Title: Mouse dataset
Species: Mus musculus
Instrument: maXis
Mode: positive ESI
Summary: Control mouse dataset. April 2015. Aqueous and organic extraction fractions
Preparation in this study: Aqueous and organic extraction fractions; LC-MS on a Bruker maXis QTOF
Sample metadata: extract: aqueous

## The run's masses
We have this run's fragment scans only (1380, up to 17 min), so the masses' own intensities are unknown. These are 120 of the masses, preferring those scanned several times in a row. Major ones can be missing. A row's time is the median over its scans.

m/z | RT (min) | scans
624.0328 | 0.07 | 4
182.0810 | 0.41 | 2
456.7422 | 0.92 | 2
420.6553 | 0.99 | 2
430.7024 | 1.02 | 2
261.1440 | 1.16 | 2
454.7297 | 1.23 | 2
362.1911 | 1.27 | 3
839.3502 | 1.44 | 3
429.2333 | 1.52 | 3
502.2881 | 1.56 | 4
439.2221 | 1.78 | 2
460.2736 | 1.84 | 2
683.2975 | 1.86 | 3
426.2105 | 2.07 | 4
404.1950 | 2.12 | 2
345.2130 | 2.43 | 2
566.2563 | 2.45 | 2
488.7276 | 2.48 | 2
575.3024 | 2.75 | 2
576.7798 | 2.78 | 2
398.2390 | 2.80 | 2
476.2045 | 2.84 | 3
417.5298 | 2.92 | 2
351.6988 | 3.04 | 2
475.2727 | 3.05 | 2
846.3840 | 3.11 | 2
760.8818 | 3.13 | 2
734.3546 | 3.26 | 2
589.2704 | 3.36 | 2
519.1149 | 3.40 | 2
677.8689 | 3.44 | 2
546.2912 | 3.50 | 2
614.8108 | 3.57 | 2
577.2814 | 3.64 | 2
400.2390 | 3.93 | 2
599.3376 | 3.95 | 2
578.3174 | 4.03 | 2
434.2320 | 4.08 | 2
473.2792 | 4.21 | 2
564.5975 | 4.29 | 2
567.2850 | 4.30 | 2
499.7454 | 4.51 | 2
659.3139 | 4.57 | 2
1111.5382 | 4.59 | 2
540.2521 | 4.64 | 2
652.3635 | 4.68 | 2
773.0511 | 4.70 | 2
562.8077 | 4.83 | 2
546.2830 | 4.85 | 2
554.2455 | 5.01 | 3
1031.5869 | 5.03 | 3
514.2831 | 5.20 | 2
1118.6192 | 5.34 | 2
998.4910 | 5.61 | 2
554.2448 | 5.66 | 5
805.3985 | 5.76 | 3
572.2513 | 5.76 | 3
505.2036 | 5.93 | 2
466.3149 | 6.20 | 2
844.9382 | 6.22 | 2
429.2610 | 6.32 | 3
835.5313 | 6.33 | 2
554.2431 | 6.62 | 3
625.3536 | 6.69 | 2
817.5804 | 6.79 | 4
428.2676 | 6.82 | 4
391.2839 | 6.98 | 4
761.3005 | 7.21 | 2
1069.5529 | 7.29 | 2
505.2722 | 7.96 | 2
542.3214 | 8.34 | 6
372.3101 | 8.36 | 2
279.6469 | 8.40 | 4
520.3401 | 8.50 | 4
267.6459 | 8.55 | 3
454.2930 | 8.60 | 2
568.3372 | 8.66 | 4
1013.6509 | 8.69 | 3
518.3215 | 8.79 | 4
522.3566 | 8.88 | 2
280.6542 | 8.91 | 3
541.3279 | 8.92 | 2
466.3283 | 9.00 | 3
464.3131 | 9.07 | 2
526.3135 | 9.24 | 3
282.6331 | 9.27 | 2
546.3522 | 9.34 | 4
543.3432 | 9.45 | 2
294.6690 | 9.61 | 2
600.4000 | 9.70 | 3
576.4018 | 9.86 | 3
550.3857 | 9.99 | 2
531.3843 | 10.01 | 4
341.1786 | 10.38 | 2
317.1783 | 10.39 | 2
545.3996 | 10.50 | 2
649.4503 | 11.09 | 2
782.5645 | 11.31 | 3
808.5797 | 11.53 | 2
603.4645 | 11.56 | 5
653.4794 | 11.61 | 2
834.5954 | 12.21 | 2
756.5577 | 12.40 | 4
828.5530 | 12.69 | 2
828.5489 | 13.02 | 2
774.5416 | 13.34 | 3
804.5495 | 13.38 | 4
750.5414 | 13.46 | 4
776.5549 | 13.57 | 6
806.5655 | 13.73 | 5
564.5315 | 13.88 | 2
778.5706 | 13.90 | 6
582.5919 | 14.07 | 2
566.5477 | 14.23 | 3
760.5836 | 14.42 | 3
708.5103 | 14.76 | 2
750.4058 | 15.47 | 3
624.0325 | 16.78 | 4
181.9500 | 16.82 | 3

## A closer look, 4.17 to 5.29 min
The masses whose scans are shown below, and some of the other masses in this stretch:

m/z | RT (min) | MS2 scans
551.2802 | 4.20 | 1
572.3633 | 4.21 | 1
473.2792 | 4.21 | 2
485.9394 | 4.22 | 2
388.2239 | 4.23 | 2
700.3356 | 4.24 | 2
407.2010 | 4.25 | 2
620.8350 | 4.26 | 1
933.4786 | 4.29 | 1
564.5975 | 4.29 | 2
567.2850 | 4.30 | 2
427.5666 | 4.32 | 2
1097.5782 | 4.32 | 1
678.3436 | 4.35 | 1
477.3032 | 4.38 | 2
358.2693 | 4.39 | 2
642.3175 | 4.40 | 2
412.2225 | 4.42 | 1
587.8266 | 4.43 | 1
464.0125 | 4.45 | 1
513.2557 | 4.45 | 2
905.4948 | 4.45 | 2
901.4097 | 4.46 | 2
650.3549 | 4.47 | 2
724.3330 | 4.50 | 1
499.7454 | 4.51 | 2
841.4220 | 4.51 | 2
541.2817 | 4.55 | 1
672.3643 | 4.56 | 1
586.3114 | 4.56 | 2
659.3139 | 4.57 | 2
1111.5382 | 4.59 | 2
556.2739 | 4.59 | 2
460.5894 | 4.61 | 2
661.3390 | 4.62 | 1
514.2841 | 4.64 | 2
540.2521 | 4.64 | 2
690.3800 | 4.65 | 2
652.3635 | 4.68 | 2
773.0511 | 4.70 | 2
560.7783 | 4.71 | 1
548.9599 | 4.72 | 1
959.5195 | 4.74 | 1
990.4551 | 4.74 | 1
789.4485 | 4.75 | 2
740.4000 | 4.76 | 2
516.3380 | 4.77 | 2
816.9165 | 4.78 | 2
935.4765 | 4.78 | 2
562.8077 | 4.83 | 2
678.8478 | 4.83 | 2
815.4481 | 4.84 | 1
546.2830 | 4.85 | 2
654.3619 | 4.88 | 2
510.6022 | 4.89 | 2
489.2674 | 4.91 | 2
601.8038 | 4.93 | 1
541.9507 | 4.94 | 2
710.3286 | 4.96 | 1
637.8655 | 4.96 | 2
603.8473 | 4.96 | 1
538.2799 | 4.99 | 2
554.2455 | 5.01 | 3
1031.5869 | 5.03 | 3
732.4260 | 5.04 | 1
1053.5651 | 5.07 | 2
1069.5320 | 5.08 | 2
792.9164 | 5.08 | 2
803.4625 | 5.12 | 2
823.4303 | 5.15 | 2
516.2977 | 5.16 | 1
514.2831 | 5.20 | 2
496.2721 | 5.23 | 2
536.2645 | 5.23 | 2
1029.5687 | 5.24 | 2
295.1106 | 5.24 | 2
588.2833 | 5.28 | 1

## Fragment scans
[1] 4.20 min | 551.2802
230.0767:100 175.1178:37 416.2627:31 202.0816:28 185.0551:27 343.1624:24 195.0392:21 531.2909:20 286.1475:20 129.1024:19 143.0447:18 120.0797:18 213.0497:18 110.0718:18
No confident match or formula.

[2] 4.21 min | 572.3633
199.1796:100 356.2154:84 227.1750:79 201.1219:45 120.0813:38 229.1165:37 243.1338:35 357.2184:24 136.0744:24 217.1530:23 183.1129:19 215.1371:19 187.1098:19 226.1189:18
Unknown.

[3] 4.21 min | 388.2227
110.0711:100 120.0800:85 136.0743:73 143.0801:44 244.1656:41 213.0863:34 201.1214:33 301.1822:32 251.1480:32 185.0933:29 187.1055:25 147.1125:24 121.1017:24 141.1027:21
Small ions: 121.1017 C9H13+.

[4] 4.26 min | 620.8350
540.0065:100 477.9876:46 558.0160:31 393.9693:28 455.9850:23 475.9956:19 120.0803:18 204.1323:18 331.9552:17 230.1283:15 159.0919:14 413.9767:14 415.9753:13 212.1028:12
Reads as inorganic or metal-containing ion. This scan alone may not settle the call.

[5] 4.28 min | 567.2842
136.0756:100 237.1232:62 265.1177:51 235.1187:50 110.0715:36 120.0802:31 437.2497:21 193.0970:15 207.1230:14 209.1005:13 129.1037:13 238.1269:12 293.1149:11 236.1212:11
No annotation.

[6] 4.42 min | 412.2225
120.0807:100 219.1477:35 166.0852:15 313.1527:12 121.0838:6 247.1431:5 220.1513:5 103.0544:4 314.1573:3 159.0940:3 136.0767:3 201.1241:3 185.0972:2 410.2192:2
Level 3: related to the [M+H]+ ion of Valylphenylalanine, CC(C)C(N)C(=O)NC(Cc1ccccc1)C(=O)O, with +C9H9NO (+147.0684 Da). Formula C23H29N3O4, [M+H]+. Treat the relationship as a lead only.
Assigned peaks:
  103.0544 = C8H7+
  166.0852 = C9H12NO2+
  219.1477 = C13H19N2O+
  313.1527 = C18H21N2O3+ (C5H9NO lost)

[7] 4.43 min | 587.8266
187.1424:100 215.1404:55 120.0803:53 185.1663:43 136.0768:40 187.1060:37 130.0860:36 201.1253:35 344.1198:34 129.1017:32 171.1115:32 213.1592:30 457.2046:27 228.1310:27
Unknown.

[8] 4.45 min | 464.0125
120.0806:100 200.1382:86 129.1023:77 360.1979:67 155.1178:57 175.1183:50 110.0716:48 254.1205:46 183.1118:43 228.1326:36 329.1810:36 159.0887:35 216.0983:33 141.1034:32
Small ions: 141.1034 C7H13N2O+.

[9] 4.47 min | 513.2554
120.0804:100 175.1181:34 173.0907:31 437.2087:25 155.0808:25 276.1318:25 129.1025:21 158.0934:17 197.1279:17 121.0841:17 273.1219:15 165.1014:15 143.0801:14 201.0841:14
Unknown.

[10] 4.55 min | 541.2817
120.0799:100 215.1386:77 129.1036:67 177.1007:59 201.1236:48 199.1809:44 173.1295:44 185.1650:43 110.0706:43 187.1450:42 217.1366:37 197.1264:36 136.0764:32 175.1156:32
Unknown.

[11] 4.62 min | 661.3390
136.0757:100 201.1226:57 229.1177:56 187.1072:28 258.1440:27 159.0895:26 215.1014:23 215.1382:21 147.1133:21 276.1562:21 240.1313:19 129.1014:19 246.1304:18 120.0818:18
Unassigned.

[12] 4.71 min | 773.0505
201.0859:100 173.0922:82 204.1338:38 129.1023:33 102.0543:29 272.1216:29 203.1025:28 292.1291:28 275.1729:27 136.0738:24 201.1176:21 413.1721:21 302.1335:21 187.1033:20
Small ions: 102.0543 C4H8NO2+.

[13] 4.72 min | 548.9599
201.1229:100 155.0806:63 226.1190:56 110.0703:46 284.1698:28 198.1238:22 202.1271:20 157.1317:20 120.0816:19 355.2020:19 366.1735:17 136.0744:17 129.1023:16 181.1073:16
Unknown.

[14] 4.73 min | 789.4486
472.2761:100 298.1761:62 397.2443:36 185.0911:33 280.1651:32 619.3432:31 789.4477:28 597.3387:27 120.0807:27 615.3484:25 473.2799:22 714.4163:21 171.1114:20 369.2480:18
Ion C38H61N8O10+, likely [M+H]+ of C38H60N8O10; structure open.
Assigned peaks:
  280.1651 = C14H22N3O3+
  714.4163 = C36H56N7O8+ (C2H5NO2 lost)
  789.4477 = precursor

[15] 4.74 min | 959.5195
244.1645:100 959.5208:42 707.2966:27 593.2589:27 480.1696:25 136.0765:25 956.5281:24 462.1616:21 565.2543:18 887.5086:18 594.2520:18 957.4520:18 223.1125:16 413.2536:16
Best ion formula, uncertain: C42H72N12NaO12+. Another ion of the same compound would help confirm this.
Assigned peaks:
  136.0765 = C8H10NO+
  959.5208 = precursor

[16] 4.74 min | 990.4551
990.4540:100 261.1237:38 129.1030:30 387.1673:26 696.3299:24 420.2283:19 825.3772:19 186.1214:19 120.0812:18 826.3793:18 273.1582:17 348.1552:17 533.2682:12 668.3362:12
Best ion formula, uncertain: C48H64N9O14+.
Assigned peaks:
  261.1237 = C14H17N2O3+
  990.4540 = precursor

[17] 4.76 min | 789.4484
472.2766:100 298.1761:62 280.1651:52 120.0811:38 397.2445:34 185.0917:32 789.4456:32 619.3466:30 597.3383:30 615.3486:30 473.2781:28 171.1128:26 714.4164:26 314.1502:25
Ion C38H61N8O10+, likely [M+H]+ of C38H60N8O10; structure open.
Assigned peaks:
  171.1128 = C8H15N2O2+
  185.0917 = C8H13N2O3+
  280.1651 = C14H22N3O3+
  314.1502 = C17H20N3O3+
  714.4164 = C36H56N7O8+ (C2H5NO2 lost)
  789.4456 = precursor

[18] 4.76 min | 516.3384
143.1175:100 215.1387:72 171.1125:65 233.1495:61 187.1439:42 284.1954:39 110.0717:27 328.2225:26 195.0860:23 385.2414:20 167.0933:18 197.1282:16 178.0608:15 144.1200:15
Ion C24H46N5O7+, likely [M+H]+ of C24H45N5O7; structure open. Likely class: Carboxylic acids and derivatives.
Assigned peaks:
  110.0717 = C5H8N3+
  143.1175 = C7H15N2O+
  167.0933 = C7H11N4O+
  171.1125 = C8H15N2O2+
  178.0608 = C8H8N3O2+
  187.1439 = C9H19N2O2+
  197.1282 = C10H17N2O2+
  215.1387 = C10H19N2O3+
  233.1495 = C10H21N2O4+
  328.2225 = C16H30N3O4+
  385.2414 = C18H33N4O5+

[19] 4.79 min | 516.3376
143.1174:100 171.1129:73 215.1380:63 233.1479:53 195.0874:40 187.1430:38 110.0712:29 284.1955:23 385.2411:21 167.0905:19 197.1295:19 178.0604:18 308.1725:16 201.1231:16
Ion C24H46N5O7+, likely [M+H]+ of C24H45N5O7; structure open.
Assigned peaks:
  110.0712 = C5H8N3+
  143.1174 = C7H15N2O+
  167.0905 = C6H15O5+
  171.1129 = C8H15N2O2+
  178.0604 = C8H8N3O2+
  187.1430 = C9H19N2O2+
  197.1295 = C10H17N2O2+
  201.1231 = C9H17N2O3+
  215.1380 = C10H19N2O3+
  385.2411 = C18H33N4O5+

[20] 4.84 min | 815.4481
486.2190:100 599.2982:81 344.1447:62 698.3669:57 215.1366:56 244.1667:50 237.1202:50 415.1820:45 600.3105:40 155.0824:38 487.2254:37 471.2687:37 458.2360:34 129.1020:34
No confident match or formula.

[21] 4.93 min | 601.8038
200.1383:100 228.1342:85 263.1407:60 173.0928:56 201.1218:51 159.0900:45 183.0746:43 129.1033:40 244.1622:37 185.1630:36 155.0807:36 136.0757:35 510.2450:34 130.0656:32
Small ions: 130.0656 C9H8N+.

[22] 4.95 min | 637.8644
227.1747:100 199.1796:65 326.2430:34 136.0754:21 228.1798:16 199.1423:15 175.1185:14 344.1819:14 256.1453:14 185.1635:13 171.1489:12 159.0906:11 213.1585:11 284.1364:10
Not annotated.

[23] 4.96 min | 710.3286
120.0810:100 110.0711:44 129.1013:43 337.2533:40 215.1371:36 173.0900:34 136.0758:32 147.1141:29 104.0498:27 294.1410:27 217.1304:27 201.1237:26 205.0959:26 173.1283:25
Small ions: 104.0498 C7H6N+.

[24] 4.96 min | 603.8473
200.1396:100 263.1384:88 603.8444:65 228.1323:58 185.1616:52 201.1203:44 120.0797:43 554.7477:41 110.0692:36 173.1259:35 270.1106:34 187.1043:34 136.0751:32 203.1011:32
Not annotated.

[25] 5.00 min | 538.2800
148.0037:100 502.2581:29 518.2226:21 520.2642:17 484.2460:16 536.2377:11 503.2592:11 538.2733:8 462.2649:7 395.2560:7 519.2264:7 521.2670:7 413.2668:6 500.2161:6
The ion is C26H45NNaO7S+.

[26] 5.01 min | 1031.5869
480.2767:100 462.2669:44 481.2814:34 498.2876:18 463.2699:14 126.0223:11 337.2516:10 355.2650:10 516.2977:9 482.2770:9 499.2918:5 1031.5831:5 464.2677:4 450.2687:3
The ion is C52H91N2O14S2+.
Assigned peaks:
  126.0223 = C2H8NO3S+
  1031.5831 = precursor

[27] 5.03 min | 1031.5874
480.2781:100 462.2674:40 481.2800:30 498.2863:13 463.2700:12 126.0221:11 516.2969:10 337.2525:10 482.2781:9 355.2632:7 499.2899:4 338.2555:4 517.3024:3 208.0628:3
The ion is C52H91N2O14S2+.
Assigned peaks:
  126.0221 = C2H8NO3S+

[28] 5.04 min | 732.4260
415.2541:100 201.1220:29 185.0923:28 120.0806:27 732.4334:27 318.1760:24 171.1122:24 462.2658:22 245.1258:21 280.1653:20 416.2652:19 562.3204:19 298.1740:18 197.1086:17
Ion C36H58N7O9+, likely [M+H]+ of C36H57N7O9; structure open. This scan alone may not settle the call.
Assigned peaks:
  171.1122 = C8H15N2O2+
  185.0923 = C8H13N2O3+
  197.1086 = C13H13N2+
  280.1653 = C14H22N3O3+
  732.4334 = precursor

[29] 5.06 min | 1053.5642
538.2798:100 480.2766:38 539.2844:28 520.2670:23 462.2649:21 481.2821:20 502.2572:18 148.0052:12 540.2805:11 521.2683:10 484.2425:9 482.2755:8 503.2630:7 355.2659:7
The ion is C52H90N2NaO14S2+. Some main peaks are unassigned, so the spectrum may be mixed.

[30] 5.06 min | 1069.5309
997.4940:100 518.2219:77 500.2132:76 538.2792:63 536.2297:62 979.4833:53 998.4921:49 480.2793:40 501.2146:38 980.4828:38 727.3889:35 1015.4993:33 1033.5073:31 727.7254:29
Losses from the precursor: 2 H2O to 1033.5073, 3 H2O to 1015.4993.

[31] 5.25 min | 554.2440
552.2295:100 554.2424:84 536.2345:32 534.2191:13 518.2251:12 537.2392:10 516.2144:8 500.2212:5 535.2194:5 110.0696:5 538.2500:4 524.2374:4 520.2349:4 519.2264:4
Losses from the precursor: H2O to 536.2345, 2 H2O to 518.2251. Formula candidates: C27H37N3NaO8+, score 0.15; C27H35F3N3O6+, score 0.11.

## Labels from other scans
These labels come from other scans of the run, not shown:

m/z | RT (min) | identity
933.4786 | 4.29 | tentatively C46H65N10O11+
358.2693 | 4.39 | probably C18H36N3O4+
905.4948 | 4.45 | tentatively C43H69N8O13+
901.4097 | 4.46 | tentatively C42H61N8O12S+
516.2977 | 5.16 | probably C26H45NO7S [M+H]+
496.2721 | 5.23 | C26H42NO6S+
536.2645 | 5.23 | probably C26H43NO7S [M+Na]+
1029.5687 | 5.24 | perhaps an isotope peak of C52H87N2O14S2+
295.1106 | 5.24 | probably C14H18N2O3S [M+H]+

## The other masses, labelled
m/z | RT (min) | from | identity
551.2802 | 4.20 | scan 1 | unassigned
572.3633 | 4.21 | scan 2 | unassigned
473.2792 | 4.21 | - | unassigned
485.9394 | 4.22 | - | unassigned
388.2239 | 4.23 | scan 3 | unassigned
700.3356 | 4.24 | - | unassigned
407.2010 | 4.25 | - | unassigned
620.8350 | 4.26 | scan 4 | probably an inorganic or metal-containing ion
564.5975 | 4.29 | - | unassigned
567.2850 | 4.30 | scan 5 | unassigned
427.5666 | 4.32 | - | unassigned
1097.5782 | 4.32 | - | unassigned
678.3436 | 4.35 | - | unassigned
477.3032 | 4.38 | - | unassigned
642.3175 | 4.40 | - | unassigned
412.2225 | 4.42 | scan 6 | probably C23H29N3O4 [M+H]+
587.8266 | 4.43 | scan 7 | unassigned
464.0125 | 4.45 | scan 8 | unassigned
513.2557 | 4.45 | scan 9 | unassigned
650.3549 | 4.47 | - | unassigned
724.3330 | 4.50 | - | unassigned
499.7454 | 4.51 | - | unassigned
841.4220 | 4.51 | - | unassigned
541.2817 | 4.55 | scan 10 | unassigned
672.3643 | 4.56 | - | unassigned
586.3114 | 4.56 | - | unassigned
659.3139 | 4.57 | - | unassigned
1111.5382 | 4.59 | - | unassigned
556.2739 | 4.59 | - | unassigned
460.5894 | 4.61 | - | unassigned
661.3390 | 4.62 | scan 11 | unassigned
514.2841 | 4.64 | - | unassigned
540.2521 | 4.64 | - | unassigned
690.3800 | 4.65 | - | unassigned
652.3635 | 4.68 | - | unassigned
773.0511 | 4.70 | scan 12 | unassigned
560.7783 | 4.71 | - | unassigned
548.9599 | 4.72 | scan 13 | unassigned
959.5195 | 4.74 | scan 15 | tentatively C42H72N12NaO12+
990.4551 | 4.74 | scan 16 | tentatively C48H64N9O14+
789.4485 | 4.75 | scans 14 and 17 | probably C38H60N8O10 [M+H]+
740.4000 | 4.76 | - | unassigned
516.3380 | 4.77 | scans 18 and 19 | probably C24H45N5O7 [M+H]+
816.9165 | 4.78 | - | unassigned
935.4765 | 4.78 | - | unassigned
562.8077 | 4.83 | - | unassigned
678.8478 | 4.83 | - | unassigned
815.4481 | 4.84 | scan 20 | unassigned
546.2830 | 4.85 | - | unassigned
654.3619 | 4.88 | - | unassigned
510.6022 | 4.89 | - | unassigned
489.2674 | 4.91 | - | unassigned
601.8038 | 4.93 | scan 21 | unassigned
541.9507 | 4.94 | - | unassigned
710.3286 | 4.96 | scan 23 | unassigned
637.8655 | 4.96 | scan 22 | unassigned
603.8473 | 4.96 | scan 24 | unassigned
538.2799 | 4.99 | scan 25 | C26H45NNaO7S+
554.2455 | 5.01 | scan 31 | unassigned
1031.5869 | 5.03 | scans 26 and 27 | C52H91N2O14S2+
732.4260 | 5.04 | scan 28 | probably C36H57N7O9 [M+H]+
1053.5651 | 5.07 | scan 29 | probably C52H90N2NaO14S2+ (the spectrum may be mixed)
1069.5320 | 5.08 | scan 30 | unassigned
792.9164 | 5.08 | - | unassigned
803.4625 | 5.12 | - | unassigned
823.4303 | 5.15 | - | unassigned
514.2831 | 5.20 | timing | probably [M+H]+ of the molecule that gives 536.2645 (C26H43NO7S)
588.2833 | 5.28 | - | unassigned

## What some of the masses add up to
- At 5.23 min, 2 masses probably come from one molecule, C26H43NO7S: 536.2645 [M+Na]+ and 514.2831 [M+H]+.